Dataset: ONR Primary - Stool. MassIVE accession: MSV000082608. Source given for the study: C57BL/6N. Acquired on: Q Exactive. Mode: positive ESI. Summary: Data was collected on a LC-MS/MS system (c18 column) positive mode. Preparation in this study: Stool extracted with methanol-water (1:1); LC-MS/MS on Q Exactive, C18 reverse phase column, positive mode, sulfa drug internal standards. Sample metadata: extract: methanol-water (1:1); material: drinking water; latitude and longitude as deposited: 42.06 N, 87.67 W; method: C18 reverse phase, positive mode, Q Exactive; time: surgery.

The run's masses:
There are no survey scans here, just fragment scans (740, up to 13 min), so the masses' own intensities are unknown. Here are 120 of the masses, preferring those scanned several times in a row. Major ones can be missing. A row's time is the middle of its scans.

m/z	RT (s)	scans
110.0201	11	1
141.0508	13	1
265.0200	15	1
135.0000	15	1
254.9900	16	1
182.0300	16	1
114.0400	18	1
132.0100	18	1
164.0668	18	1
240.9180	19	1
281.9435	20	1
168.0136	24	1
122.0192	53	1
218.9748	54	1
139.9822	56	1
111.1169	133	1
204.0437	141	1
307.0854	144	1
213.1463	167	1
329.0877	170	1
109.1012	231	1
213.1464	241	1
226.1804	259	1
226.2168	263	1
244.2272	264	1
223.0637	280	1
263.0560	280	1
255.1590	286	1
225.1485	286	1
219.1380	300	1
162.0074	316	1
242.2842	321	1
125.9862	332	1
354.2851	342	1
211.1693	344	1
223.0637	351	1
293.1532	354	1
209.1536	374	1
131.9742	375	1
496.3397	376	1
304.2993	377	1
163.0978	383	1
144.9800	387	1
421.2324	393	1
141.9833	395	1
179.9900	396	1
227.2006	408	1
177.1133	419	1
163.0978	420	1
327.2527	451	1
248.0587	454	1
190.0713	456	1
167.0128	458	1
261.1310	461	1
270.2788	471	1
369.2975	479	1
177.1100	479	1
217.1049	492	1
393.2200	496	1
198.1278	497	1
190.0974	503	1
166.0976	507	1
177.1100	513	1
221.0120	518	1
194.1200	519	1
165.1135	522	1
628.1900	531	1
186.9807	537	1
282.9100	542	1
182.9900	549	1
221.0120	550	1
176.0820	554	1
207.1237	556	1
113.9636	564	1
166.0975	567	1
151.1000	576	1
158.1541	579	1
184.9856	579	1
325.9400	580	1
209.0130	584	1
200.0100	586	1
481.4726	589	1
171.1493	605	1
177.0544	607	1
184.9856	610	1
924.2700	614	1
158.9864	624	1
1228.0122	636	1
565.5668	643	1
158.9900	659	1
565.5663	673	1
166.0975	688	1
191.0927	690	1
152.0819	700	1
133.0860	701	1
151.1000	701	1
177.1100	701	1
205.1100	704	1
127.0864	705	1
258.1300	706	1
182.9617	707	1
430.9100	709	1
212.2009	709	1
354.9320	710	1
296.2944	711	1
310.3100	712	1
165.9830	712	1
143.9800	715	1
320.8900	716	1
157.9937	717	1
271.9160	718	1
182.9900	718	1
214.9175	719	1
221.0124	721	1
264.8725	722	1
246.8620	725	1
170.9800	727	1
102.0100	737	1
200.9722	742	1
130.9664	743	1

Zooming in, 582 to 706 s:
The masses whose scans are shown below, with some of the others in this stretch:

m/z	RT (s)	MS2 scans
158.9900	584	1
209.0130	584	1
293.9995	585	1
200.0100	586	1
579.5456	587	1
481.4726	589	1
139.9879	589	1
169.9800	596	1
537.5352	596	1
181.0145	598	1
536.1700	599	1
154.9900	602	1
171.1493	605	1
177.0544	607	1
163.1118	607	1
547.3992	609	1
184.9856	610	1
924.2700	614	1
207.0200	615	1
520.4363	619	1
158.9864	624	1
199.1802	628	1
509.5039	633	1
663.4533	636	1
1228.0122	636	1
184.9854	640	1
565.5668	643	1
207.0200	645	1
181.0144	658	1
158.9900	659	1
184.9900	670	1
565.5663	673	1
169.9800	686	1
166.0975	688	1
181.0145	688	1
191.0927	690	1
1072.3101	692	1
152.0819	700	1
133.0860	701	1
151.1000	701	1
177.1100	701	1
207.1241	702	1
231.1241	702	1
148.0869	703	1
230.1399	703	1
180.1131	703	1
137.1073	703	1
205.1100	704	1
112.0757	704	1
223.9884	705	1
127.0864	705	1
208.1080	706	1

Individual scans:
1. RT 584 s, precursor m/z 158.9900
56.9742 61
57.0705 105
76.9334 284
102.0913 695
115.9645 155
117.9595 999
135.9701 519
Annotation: Reads as inorganic or metal-containing ion.

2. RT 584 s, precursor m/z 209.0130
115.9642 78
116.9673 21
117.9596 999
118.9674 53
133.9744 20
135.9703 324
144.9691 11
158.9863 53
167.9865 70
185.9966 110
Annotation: Reads as inorganic or metal-containing ion.

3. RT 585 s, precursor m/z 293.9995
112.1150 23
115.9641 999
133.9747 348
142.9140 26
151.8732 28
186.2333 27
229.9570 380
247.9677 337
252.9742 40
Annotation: Reads as inorganic or metal-containing ion.

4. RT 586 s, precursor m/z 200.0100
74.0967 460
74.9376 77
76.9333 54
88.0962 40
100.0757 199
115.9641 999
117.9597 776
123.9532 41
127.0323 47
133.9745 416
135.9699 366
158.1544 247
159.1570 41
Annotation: Reads as inorganic or metal-containing ion.

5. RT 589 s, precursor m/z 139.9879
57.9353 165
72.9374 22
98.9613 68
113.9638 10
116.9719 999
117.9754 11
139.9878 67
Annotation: Reads as inorganic or metal-containing ion.

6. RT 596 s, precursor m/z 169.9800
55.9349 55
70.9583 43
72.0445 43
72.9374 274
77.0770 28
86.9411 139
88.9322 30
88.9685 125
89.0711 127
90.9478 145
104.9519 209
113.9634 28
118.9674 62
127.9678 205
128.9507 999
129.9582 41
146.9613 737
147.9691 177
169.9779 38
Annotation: Reads as inorganic or metal-containing ion.

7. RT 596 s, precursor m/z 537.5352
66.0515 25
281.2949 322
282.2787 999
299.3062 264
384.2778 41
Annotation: Likely N-[2-(hexadecanoylamino)ethyl]hexadecanamide, CCCCCCCCCCCCCCCC(=O)NCCNC(=O)CCCCCCCCCCCCCCC or a close isomer (C34H68N2O2, [M+H]+).
Fragment ions:
  m/z 281.2949 C18H37N2+
  m/z 282.2787 C18H36NO+
  m/z 299.3062 C18H39N2O+

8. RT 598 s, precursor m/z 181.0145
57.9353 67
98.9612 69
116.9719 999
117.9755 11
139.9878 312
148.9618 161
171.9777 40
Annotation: Reads as inorganic or metal-containing ion.

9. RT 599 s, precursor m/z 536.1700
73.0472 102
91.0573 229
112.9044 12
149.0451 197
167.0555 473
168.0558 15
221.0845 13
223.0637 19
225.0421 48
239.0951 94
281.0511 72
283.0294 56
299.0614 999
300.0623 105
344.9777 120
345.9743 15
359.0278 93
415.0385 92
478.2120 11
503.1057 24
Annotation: Reads as siloxane background ion.

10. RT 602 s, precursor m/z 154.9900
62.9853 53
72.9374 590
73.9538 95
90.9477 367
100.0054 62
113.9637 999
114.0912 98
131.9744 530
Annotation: Reads as inorganic or metal-containing ion.

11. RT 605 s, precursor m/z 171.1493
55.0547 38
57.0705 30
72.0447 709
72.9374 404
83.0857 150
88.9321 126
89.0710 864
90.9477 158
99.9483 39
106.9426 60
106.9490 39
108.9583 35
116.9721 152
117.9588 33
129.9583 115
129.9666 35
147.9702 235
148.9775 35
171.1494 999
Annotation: Tentatively 3-Cyclohexyl-1,1-dimethylurea, CN(C)C(=O)NC1CCCCC1 (C9H18N2O, [M+H]+).
Fragment ions:
  m/z 55.0547 C4H7+
  m/z 72.0447 C3H6NO+
  m/z 83.0857 C6H11+
  m/z 89.0710 C3H9N2O+
  m/z 171.1494 C9H19N2O+ (precursor)
Possible structures for C9H18N2O [M+H]+ (probability):
  3-Cyclohexyl-1,1-dimethylurea, CN(C)C(=O)NC1CCCCC1 (0.58)
  none of these (0.42)

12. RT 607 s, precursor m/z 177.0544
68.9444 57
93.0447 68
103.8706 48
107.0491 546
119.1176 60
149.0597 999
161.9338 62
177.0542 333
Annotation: Likely formula C10H8O3 ([M+H]+, ion C10H9O3+).
Fragment ions:
  m/z 107.0491 C7H7O+
  m/z 149.0597 C9H9O2+
  m/z 177.0542 C10H9O3+ (precursor)
Possible structures for C10H8O3 [M+H]+ (probability):
  4H-chromen-7-yl formate, O=COc1ccc2c(c1)OC=CC2 (0.12)
  3-oxo-4H-chromene-6-carbaldehyde, O=Cc1ccc2c(c1)CC(=O)CO2 (0.07)
  [4-(3-oxoprop-1-enyl)phenyl] formate, O=CC=Cc1ccc(OC=O)cc1 (0.06)
  none of these (0.75)

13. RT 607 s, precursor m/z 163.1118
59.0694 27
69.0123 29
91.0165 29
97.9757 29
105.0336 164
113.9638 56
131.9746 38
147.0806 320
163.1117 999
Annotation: Likely formula C11H14O ([M+H]+, ion C11H15O+). A better scan would help confirm this.
Fragment ions:
  m/z 105.0336 C7H5O+
  m/z 147.0806 C10H11O+
  m/z 163.1117 C11H15O+ (precursor)

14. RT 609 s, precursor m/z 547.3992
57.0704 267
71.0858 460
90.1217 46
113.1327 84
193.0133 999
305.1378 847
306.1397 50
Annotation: Likely formula C33H54O6 ([M+H]+, ion C33H55O6+).
Fragment ions:
  m/z 57.0704 C4H9+
  m/z 71.0858 C5H11+
  m/z 113.1327 C8H17+
  m/z 193.0133 C9H5O5+
  m/z 305.1378 C17H21O5+

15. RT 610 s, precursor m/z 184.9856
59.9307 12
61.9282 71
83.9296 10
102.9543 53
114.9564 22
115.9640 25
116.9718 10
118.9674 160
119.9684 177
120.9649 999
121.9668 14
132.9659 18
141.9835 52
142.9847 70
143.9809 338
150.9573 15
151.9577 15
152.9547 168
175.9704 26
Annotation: Reads as inorganic or metal-containing ion.

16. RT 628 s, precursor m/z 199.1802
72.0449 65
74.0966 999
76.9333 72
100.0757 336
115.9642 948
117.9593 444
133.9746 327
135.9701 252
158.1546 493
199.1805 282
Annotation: Ion formula probably C11H23N2O+.

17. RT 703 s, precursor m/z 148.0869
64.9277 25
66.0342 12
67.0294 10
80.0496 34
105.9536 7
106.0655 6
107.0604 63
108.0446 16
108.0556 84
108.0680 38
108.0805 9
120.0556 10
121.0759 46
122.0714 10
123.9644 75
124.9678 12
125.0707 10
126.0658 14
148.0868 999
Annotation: Ion formula probably C8H10N3+.
Fragment ions:
  m/z 66.0342 C4H4N+
  m/z 67.0294 C3H3N2+
  m/z 80.0496 C5H6N+
  m/z 106.0655 C7H8N+
  m/z 107.0604 C6H7N2+
  m/z 108.0556 C5H6N3+
  m/z 108.0680 C6H8N2+•
  m/z 108.0805 C7H10N+
  m/z 120.0556 C6H6N3+
  m/z 121.0759 C7H9N2+
  m/z 122.0714 C6H8N3+
  m/z 148.0868 C8H10N3+ (precursor)

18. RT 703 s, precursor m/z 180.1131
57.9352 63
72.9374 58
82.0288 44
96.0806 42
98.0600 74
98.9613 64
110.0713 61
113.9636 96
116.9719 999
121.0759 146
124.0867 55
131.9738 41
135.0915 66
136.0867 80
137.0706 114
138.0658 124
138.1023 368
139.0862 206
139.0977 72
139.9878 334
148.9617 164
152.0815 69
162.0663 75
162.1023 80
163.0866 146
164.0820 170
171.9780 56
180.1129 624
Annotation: Ion formula probably C9H14N3O+. A better scan would help confirm this.

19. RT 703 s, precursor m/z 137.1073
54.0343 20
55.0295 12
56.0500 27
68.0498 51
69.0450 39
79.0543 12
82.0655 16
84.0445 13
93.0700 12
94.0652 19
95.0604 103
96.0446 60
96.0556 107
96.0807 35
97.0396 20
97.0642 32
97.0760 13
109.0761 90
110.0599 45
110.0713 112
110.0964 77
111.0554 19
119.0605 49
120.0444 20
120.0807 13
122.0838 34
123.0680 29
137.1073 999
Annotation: Composition C8H13N2+; not identified further.
Fragment ions:
  m/z 54.0343 C3H4N+
  m/z 55.0295 C2H3N2+
  m/z 56.0500 C3H6N+
  m/z 68.0498 C4H6N+
  m/z 69.0450 C3H5N2+
  m/z 79.0543 C6H7+
  m/z 82.0655 C5H8N+
  m/z 93.0700 C7H9+
  m/z 94.0652 C6H8N+
  m/z 95.0604 C5H7N2+
  m/z 96.0807 C6H10N+
  m/z 97.0760 C5H9N2+
  m/z 109.0761 C6H9N2+
  m/z 110.0964 C7H12N+
  m/z 120.0807 C8H10N+
  m/z 122.0838 C7H10N2+•
  m/z 137.1073 C8H13N2+ (precursor)

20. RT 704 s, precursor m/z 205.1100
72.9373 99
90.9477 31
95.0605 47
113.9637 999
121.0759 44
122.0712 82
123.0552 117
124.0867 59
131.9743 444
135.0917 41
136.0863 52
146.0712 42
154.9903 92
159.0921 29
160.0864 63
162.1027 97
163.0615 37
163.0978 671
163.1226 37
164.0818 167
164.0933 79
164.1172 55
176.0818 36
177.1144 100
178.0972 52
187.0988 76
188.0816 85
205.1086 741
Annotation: Losses from the precursor: CO to 177.1144. Low-mass fragments fit 163.0978 C8H11N4+, 162.1027 C9H12N3+, 124.0867 C6H10N3+, 123.0552 C6H7N2O+, 122.0712 C6H8N3+.

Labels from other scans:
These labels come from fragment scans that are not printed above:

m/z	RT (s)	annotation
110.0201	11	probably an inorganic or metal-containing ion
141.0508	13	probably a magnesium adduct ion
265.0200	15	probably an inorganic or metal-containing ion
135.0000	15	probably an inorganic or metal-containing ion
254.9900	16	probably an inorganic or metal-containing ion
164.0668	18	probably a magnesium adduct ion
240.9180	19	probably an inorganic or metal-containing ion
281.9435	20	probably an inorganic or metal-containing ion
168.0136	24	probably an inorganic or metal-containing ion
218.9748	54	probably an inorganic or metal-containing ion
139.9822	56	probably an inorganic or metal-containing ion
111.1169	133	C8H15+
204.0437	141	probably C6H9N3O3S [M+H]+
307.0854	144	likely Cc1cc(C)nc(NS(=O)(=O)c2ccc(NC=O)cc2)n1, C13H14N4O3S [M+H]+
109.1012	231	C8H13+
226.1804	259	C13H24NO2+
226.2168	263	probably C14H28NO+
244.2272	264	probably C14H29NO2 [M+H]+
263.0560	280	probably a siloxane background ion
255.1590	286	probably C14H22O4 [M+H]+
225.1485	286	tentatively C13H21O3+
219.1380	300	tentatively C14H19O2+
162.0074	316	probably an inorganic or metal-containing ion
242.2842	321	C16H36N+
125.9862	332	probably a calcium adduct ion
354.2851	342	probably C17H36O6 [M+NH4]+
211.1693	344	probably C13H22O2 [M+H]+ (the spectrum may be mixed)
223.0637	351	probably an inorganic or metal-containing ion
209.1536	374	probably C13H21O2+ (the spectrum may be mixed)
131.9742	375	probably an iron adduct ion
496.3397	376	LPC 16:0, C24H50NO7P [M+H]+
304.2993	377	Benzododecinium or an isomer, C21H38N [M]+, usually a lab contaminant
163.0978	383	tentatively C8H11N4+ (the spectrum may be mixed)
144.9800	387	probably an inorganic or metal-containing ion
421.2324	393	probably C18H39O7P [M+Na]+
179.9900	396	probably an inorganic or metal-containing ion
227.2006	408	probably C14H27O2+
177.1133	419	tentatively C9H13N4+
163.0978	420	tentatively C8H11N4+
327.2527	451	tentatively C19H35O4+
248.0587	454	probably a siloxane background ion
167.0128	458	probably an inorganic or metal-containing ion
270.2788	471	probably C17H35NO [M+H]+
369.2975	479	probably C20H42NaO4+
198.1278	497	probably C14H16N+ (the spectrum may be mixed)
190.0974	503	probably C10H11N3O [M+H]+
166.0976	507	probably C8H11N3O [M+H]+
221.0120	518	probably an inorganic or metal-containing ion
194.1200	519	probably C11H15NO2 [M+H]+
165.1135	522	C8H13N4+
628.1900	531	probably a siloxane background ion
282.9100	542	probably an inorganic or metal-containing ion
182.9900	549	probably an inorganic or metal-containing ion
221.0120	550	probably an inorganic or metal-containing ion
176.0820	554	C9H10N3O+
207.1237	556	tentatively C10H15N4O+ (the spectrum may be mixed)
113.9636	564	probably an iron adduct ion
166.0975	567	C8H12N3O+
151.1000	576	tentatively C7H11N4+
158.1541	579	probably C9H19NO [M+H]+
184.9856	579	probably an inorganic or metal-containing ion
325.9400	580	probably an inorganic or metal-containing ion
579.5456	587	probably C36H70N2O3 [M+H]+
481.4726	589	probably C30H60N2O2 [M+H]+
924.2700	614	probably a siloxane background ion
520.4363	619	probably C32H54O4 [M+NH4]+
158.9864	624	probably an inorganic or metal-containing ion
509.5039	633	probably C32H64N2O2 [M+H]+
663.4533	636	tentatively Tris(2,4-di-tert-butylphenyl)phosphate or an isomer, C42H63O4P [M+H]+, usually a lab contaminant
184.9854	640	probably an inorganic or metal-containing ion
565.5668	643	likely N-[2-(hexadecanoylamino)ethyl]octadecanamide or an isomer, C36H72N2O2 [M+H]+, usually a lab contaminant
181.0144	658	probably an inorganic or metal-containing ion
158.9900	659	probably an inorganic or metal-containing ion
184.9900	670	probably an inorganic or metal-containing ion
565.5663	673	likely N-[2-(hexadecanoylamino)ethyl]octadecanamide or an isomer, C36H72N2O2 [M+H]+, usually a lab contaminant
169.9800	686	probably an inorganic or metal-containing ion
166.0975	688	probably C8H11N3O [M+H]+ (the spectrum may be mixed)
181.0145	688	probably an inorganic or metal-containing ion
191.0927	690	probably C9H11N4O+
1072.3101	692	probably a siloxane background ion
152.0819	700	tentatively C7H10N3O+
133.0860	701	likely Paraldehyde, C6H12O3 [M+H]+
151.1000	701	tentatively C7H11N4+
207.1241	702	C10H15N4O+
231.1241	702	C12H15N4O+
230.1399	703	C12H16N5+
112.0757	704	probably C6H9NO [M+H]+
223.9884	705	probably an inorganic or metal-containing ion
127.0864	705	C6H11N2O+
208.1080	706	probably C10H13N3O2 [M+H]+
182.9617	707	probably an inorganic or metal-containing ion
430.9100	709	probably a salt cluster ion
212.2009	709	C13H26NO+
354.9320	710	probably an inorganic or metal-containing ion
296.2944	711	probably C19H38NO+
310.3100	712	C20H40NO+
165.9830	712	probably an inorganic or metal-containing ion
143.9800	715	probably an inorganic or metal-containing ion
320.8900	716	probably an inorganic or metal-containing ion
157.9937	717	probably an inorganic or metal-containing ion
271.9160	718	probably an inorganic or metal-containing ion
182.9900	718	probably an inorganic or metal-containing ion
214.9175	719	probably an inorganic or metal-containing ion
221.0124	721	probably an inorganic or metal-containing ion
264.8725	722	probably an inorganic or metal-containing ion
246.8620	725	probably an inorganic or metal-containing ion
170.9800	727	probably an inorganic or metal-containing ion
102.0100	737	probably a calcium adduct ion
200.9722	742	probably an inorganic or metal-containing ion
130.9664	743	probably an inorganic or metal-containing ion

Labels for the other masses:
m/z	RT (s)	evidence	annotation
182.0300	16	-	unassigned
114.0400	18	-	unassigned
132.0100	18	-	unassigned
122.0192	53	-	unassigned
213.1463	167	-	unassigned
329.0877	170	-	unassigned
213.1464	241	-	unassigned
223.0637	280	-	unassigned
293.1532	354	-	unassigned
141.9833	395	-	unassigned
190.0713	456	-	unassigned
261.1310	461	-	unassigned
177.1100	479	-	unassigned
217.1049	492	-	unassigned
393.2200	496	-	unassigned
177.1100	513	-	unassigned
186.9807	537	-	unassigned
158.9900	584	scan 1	probably an inorganic or metal-containing ion
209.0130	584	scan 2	probably an inorganic or metal-containing ion
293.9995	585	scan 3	probably an inorganic or metal-containing ion
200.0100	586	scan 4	probably an inorganic or metal-containing ion
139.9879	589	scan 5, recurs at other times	probably an inorganic or metal-containing ion (perhaps background, or a peak's tail)
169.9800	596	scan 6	probably an inorganic or metal-containing ion
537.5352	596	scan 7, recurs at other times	likely N-[2-(hexadecanoylamino)ethyl]hexadecanamide or an isomer, C34H68N2O2 [M+H]+, usually a lab contaminant (perhaps background, or a peak's tail)
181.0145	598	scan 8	probably an inorganic or metal-containing ion
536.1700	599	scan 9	probably a siloxane background ion
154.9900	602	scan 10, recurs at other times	probably an inorganic or metal-containing ion (perhaps background, or a peak's tail)
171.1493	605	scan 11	tentatively 3-Cyclohexyl-1,1-dimethylurea, C9H18N2O [M+H]+
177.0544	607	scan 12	probably C10H8O3 [M+H]+
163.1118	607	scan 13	probably C11H14O [M+H]+
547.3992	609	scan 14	probably C33H54O6 [M+H]+
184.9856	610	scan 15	probably an inorganic or metal-containing ion
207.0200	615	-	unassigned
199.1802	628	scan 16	tentatively C11H23N2O+
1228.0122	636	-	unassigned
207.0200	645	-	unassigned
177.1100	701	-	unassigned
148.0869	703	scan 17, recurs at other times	tentatively C8H10N3+ (perhaps background, or a peak's tail)
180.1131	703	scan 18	tentatively C9H14N3O+
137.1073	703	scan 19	C8H13N2+
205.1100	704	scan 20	unassigned
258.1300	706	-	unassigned